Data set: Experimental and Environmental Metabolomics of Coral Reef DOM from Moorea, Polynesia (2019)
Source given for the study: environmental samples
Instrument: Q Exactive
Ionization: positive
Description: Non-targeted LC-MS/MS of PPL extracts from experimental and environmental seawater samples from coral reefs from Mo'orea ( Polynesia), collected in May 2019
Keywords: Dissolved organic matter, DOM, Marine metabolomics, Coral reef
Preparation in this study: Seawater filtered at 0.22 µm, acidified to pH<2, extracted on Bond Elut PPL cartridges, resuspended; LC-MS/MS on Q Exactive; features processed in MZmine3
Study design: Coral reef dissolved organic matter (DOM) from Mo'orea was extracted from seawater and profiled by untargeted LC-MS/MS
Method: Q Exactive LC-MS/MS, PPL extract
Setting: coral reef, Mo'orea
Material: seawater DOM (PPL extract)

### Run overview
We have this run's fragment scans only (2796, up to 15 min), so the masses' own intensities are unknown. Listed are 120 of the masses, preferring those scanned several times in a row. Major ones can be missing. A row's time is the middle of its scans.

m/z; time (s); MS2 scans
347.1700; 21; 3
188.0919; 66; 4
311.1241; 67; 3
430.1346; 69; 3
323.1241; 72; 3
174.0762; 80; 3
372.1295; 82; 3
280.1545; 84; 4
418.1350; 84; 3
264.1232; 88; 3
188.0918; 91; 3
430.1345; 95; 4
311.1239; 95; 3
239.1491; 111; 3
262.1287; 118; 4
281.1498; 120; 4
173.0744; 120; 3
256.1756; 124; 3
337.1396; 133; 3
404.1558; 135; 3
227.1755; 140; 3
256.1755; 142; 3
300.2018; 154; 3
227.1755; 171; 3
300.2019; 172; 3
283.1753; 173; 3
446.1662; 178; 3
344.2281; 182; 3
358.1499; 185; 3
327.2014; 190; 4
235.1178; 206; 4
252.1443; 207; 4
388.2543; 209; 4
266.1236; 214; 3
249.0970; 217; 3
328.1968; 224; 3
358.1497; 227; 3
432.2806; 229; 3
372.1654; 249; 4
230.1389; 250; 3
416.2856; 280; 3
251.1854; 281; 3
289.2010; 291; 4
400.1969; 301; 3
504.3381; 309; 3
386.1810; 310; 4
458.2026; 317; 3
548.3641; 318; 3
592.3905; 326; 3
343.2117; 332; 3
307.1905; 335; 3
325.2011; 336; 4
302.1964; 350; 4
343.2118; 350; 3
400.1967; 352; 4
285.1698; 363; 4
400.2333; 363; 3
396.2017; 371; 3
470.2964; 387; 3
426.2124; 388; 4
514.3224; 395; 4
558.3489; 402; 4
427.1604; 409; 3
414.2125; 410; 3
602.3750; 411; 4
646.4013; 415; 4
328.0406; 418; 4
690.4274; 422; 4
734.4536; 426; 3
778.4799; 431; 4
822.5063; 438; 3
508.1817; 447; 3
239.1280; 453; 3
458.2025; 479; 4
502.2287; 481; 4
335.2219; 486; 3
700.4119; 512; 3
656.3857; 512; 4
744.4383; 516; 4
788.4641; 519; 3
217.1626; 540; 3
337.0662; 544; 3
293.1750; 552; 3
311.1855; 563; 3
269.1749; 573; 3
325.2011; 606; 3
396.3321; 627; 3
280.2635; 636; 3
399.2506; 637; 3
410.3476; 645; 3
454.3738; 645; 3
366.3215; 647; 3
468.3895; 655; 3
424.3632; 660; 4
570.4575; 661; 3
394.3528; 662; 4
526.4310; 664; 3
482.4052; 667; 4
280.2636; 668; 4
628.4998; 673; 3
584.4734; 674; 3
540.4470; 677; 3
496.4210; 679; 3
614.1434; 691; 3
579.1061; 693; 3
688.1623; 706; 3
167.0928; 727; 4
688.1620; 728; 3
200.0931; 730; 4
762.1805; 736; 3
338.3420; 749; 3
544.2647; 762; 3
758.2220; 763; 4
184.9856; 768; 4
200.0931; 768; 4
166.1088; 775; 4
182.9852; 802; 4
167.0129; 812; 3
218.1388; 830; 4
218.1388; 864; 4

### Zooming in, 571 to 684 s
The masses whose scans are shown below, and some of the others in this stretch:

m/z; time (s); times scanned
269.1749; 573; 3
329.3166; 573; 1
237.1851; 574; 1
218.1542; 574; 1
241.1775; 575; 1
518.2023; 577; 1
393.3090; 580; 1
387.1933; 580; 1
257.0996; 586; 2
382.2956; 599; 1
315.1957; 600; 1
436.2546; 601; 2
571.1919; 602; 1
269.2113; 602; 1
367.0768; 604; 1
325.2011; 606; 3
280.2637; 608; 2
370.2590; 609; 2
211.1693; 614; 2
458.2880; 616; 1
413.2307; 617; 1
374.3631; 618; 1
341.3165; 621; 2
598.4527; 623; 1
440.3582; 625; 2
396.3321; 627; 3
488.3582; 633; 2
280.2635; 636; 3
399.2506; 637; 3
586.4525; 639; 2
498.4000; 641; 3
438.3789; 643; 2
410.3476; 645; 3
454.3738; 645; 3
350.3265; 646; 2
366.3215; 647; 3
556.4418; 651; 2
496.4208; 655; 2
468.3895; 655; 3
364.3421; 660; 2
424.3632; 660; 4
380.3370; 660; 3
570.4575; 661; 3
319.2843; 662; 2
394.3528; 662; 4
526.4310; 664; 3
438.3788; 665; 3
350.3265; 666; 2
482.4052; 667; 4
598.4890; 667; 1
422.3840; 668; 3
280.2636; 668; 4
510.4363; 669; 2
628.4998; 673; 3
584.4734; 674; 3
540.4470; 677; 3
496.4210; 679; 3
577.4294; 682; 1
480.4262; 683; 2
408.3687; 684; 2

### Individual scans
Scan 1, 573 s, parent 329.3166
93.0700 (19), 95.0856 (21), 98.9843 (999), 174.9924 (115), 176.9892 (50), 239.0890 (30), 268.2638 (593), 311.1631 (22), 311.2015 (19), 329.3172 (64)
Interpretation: The ion is C19H41N2O2+. Some main peaks are unassigned, so the spectrum may be mixed.

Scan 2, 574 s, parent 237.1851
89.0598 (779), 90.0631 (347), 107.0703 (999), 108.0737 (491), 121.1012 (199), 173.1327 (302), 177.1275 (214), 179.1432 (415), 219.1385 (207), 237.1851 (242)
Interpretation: Ion C15H25O2+, likely [M+H]+ of C15H24O2; structure open.
Assigned peaks: 237.1851 C15H25O2+ (precursor) | 179.1432 C12H19O+ loss of C3H6O | 177.1275 C12H17O+ loss of C3H8O | 173.1327 C13H17+ | 121.1012 C9H13+ loss of C6H12O2

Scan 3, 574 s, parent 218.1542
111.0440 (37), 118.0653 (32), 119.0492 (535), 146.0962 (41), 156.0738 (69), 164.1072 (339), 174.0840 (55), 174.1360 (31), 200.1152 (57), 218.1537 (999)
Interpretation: Ion C14H20NO+, likely [M+H]+ of C14H19NO; structure open. This scan alone may not settle the call.
Assigned peaks: 218.1537 C14H20NO+ (precursor) | 164.1072 C10H14NO+ loss of C4H6 | 146.0962 C10H12N+ loss of C4H8O | 119.0492 C8H7O+ loss of C6H13N | 118.0653 C8H8N+ loss of C6H12O
Chance of each structure for C14H19NO [M+H]+: N-hex-5-enyl-4-methylbenzamide, C=CCCCCNC(=O)c1ccc(C)cc1 0.30 | N-but-3-en-2-yl-N-ethyl-4-methylbenzamide, C=CC(C)N(CC)C(=O)c1ccc(C)cc1 0.03 | not listed 0.67

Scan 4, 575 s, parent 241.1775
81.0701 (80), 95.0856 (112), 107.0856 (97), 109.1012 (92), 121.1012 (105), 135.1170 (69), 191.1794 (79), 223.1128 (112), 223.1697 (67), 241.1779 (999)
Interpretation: The ion is C12H26NaO3+. This ion alone may not settle the call.

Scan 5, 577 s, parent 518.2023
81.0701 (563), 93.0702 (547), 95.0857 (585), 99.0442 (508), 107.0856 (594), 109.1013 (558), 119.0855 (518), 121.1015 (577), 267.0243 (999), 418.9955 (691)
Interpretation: Low-mass fragments fit 121.1015 C9H13+, 119.0855 C9H11+, 109.1013 C8H13+, 107.0856 C8H11+, 99.0442 C5H7O2+, 95.0857 C7H11+, 93.0702 C7H9+, 81.0701 C6H9+.

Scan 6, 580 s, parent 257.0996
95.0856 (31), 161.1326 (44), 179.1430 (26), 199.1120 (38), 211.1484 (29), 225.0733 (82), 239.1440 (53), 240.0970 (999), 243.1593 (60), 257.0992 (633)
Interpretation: Ion C16H17OS+, likely [M+H]+ of C16H16OS; structure open.
Assigned peaks: 257.0992 C16H17OS+ (precursor) | 240.0970 C16H16S+• | 225.0733 C15H13S+ loss of CH4O
Chance of each structure for C16H16OS [M+H]+: 3-ethyl-8-methyl-6H-benzo[c]thiochromene 5-oxide, CCc1ccc2c(c1)S(=O)Cc1cc(C)ccc1-2 0.04 | 2,9,9-trimethylthioxanthene 10-oxide, Cc1ccc2c(c1)C(C)(C)c1ccccc1S2=O 0.03 | CCc1ccc2c(c1)S(=O)c1cc(CC)ccc1-2 (in silico) 0.03 | not listed 0.90

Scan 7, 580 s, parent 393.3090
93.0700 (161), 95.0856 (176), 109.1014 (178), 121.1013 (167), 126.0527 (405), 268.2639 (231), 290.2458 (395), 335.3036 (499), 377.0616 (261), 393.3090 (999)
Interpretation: Tentatively Myristamidopropyl betaine, CCCCCCCCCCCCCC(=O)NCCC[N+](C)(C)CC(=O)[O-] or a related isomer (C21H42N2O3, [M+Na]+). Class: Carboxylic acids and derivatives.
Assigned peaks: 393.3090 C21H42N2NaO3+ (precursor) | 335.3036 C19H40N2NaO+ loss of C2H2O2 | 290.2458 C17H33NNaO+ loss of C4H9NO2 | 268.2639 C17H34NO+ loss of C4H8NNaO2 | 126.0527 C4H9NNaO2+ | 121.1013 C9H13+ | 109.1014 C8H13+ | 95.0856 C7H11+ | 93.0700 C7H9+

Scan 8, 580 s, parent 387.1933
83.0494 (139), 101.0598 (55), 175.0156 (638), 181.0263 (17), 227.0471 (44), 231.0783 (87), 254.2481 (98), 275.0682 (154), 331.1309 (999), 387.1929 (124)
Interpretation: Best ion formula, uncertain: C21H27N2O5+.

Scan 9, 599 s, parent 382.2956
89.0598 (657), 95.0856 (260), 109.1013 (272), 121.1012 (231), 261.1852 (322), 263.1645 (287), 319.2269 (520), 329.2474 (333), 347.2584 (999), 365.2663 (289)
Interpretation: Ion C22H40NO4+, likely [M+NH4]+ of C22H36O4; structure open.
Assigned peaks: 347.2584 C22H35O3+ loss of H2O + NH3 | 329.2474 C22H33O2+ loss of 2 H2O + NH3 | 319.2269 C20H31O3+ | 121.1012 C9H13+ | 109.1013 C8H13+ | 95.0856 C7H11+

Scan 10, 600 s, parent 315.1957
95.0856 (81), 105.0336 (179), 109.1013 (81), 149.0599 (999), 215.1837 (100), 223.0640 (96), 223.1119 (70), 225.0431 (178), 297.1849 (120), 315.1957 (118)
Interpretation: The ion is C20H27O3+.
Assigned peaks: 315.1957 C20H27O3+ (precursor) | 297.1849 C20H25O2+ loss of H2O | 149.0599 C9H9O2+ loss of C11H18O | 109.1013 C8H13+ | 105.0336 C7H5O+ | 95.0856 C7H11+

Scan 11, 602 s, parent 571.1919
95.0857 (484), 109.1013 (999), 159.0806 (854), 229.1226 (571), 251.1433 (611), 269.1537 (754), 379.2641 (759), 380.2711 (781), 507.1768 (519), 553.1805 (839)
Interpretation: Candidate ion formulas, none certain: C30H36O7PS+ 0.12. Mass differences fit H2O to 553.1805, CH2O2 + H2O to 507.1768. Low-mass fragments fit 109.1013 C8H13+, 95.0857 C7H11+.

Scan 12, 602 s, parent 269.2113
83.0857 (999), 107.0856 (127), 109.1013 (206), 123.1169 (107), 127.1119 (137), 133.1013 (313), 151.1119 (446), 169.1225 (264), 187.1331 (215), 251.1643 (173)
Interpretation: The ion is C16H29O3+.
Assigned peaks: 187.1331 C10H19O3+ loss of C6H10 | 169.1225 C10H17O2+ loss of C6H12O | 151.1119 C10H15O+ loss of C6H14O2 | 133.1013 C10H13+ | 127.1119 C8H15O+ loss of C8H14O2 | 123.1169 C9H15+ loss of C7H14O3 | 109.1013 C8H13+ loss of C8H16O3 | 107.0856 C8H11+ loss of C8H18O3 | 83.0857 C6H11+ loss of C10H18O3

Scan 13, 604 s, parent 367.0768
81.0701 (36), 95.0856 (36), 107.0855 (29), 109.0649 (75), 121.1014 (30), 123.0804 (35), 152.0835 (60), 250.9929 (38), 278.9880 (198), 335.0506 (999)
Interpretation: Candidate ion formulas, none certain: C15H15N2O9+ 0.30; C11H21NaO10P+ 0.11; C18H20ClO4S+ 0.10. Mass differences fit CH4O to 335.0506. Low-mass fragments fit 109.0649 C7H9O+.

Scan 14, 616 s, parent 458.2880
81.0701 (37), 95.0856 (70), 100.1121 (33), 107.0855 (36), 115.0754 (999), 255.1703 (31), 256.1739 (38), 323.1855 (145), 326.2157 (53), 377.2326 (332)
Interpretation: Best ion formula, uncertain: C25H41NNaO5+. This ion alone may not settle the call.
Assigned peaks: 377.2326 C22H33O5+ loss of C3H8NNa | 323.1855 C18H27O5+ loss of C7H14NNa | 115.0754 C6H11O2+ | 95.0856 C7H11+

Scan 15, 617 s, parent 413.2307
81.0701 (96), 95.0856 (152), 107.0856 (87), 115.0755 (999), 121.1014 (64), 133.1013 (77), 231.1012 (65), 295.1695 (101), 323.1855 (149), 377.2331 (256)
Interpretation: Best ion formula, uncertain: C23H34NaO5+. This ion alone may not settle the call.
Assigned peaks: 377.2331 C22H33O5+ loss of CHNa | 323.1855 C18H27O5+ loss of C5H7Na | 295.1695 C20H23O2+ | 231.1012 C14H15O3+ loss of C9H19NaO2 | 133.1013 C10H13+ | 121.1014 C9H13+ | 115.0755 C6H11O2+ | 107.0856 C8H11+ | 95.0856 C7H11+ | 81.0701 C6H9+

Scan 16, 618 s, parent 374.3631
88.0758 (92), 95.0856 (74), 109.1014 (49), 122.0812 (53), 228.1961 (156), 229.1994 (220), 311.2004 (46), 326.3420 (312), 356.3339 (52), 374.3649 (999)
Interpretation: Best ion formula, uncertain: C22H48NO3+. This spectrum alone may not be enough to confirm it.
Assigned peaks: 374.3649 C22H48NO3+ (precursor) | 326.3420 C21H44NO+ loss of CH4O2 | 122.0812 C4H12NO3+ | 109.1014 C8H13+ | 95.0856 C7H11+ | 88.0758 C4H10NO+
Chance of each structure for C22H47NO3 [M+H]+: 2-[hexadecyl-[2-(2-hydroxyethoxy)ethyl]amino]ethanol, CCCCCCCCCCCCCCCCN(CCO)CCOCCO 0.38 | not listed 0.62

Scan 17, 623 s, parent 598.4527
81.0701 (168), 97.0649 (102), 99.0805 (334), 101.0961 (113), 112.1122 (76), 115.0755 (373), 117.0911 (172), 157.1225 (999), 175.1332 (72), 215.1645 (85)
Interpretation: Ion C30H64NO10+, likely [M+NH4]+ of C30H60O10; structure open.
Assigned peaks: 215.1645 C12H23O3+ | 175.1332 C9H19O3+ | 157.1225 C9H17O2+ | 117.0911 C6H13O2+ | 115.0755 C6H11O2+ | 101.0961 C6H13O+ | 99.0805 C6H11O+ | 97.0649 C6H9O+ | 81.0701 C6H9+
Chance of each structure for C30H60O10 [M+NH4]+: C=CCOCC(C)OCC(C)OCC(C)OCC(C)OCC(C)OCC(C)OCC(C)OCC(C)OCC(C)O (in silico) 0.16 | C=CCOC(C)COC(C)COC(C)COC(C)COC(C)COC(C)COC(C)COC(C)COC(C)CO (in silico) 0.04 | 1,5,9,13,17,21,25,29,33,37-decaoxacyclotetracontane, C1COCCCOCCCOCCCOCCCOCCCOCCCOCCCOCCCOCCCOC1 0.03 | not listed 0.77

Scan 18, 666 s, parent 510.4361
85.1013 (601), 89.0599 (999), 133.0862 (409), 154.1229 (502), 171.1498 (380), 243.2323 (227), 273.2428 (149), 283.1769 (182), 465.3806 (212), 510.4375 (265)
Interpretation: The ion is C27H60NO7+.
Assigned peaks: 510.4375 C27H60NO7+ (precursor) | 465.3806 C25H53O7+ loss of C2H7N | 273.2428 C16H33O3+ | 243.2323 C15H31O2+ | 154.1229 C9H16NO+ | 85.1013 C6H13+

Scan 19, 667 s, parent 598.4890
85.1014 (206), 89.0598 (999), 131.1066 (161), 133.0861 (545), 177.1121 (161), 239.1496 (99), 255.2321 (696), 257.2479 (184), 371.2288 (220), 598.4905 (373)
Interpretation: Best ion formula, uncertain: C31H68NO9+.
Assigned peaks: 598.4905 C31H68NO9+ (precursor) | 371.2288 C16H35O9+ | 257.2479 C16H33O2+ | 255.2321 C16H31O2+ | 239.1496 C10H23O6+ | 131.1066 C7H15O2+ | 85.1014 C6H13+
Chance of each structure for C31H64O9 [M+NH4]+: CCCCCCCCCCCCCCCOCCOCCOCCOCCOCCOCCOCCOCCO 0.39 | CCCCCCCCCCCCOCCOCCOCCOCCOCCOCCOCCOCCOC(C)C 0.04 | not listed 0.57

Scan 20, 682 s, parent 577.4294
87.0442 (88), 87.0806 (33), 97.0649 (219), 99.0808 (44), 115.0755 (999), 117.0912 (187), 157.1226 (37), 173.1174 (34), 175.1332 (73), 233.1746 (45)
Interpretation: Candidate ion formulas, none certain: C31H61O9+ 0.23. Low-mass fragments fit 117.0912 C6H13O2+, 115.0755 C6H11O2+, 97.0649 C6H9O+, 87.0442 C4H7O2+.

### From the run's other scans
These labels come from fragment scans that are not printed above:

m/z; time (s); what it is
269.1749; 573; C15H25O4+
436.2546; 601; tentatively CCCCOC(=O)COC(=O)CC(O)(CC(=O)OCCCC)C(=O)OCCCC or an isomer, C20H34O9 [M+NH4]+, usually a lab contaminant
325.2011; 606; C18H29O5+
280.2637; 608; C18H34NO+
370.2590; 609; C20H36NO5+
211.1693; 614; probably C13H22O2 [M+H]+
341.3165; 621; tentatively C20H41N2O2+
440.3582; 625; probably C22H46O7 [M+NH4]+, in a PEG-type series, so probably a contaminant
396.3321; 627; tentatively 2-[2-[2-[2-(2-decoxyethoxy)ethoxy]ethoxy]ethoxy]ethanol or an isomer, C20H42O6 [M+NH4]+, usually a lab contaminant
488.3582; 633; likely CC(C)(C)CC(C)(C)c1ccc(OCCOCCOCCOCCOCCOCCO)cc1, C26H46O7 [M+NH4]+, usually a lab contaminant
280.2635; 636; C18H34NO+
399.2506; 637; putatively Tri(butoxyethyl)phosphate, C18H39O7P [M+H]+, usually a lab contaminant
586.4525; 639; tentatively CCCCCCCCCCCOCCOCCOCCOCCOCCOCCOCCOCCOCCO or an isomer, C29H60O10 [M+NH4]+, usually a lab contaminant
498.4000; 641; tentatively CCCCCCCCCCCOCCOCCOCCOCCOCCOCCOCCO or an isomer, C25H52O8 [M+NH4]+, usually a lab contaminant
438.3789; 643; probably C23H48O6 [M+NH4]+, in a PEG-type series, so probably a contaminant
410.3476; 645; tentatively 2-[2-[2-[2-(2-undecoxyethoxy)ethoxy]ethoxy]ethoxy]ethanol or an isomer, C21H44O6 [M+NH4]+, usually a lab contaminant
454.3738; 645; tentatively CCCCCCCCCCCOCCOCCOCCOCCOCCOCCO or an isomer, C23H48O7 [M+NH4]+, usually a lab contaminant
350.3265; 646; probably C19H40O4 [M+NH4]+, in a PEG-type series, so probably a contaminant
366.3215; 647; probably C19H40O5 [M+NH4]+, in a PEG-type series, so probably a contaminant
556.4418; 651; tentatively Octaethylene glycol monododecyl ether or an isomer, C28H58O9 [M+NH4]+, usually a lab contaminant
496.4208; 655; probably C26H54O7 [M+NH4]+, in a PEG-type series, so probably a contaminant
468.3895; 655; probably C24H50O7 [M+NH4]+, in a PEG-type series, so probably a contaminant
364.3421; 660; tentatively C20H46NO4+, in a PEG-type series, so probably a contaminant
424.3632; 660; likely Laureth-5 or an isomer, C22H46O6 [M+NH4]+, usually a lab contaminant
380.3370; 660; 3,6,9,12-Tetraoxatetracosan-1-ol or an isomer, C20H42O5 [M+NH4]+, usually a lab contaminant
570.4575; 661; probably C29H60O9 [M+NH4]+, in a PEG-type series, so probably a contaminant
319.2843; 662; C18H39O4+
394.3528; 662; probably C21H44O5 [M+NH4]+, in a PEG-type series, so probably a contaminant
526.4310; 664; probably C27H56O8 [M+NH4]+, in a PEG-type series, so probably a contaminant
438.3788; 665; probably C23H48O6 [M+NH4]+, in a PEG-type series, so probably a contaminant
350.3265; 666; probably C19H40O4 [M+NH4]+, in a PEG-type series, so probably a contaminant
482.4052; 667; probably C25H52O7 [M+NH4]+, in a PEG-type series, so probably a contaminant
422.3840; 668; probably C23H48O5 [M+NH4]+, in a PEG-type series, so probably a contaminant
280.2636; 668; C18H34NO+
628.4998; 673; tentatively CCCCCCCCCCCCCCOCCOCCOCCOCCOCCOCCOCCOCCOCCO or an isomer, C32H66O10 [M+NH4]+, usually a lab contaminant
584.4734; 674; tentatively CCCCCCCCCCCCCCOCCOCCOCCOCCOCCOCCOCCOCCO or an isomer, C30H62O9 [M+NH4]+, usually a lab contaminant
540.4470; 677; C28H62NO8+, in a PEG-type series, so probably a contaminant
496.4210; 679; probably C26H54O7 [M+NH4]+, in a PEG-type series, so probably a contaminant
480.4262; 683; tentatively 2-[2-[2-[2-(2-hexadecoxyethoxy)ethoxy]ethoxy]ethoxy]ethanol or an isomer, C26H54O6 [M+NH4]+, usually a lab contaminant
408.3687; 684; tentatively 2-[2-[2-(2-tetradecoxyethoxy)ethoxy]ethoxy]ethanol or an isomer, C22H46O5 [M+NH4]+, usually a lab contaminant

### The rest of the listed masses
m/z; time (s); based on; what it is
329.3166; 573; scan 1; probably C19H41N2O2+ (the spectrum may be mixed)
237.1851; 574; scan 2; probably C15H24O2 [M+H]+
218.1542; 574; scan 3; probably C14H19NO [M+H]+
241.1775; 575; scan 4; probably C12H26NaO3+
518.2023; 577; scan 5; no label
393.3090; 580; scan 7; tentatively Myristamidopropyl betaine or an isomer, C21H42N2O3 [M+Na]+, usually a lab contaminant
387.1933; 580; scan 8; tentatively C21H27N2O5+
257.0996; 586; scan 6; probably C16H16OS [M+H]+
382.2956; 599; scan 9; probably C22H36O4 [M+NH4]+
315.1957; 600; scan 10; C20H27O3+
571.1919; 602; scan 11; no label
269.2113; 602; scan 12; C16H29O3+
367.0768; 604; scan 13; no label
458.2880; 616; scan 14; tentatively C25H41NNaO5+
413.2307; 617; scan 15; tentatively C23H34NaO5+
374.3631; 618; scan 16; tentatively C22H48NO3+
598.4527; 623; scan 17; probably C30H60O10 [M+NH4]+
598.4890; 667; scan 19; tentatively C31H68NO9+, in a PEG-type series, so probably a contaminant
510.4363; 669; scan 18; C27H60NO7+, in a PEG-type series, so probably a contaminant
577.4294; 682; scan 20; no label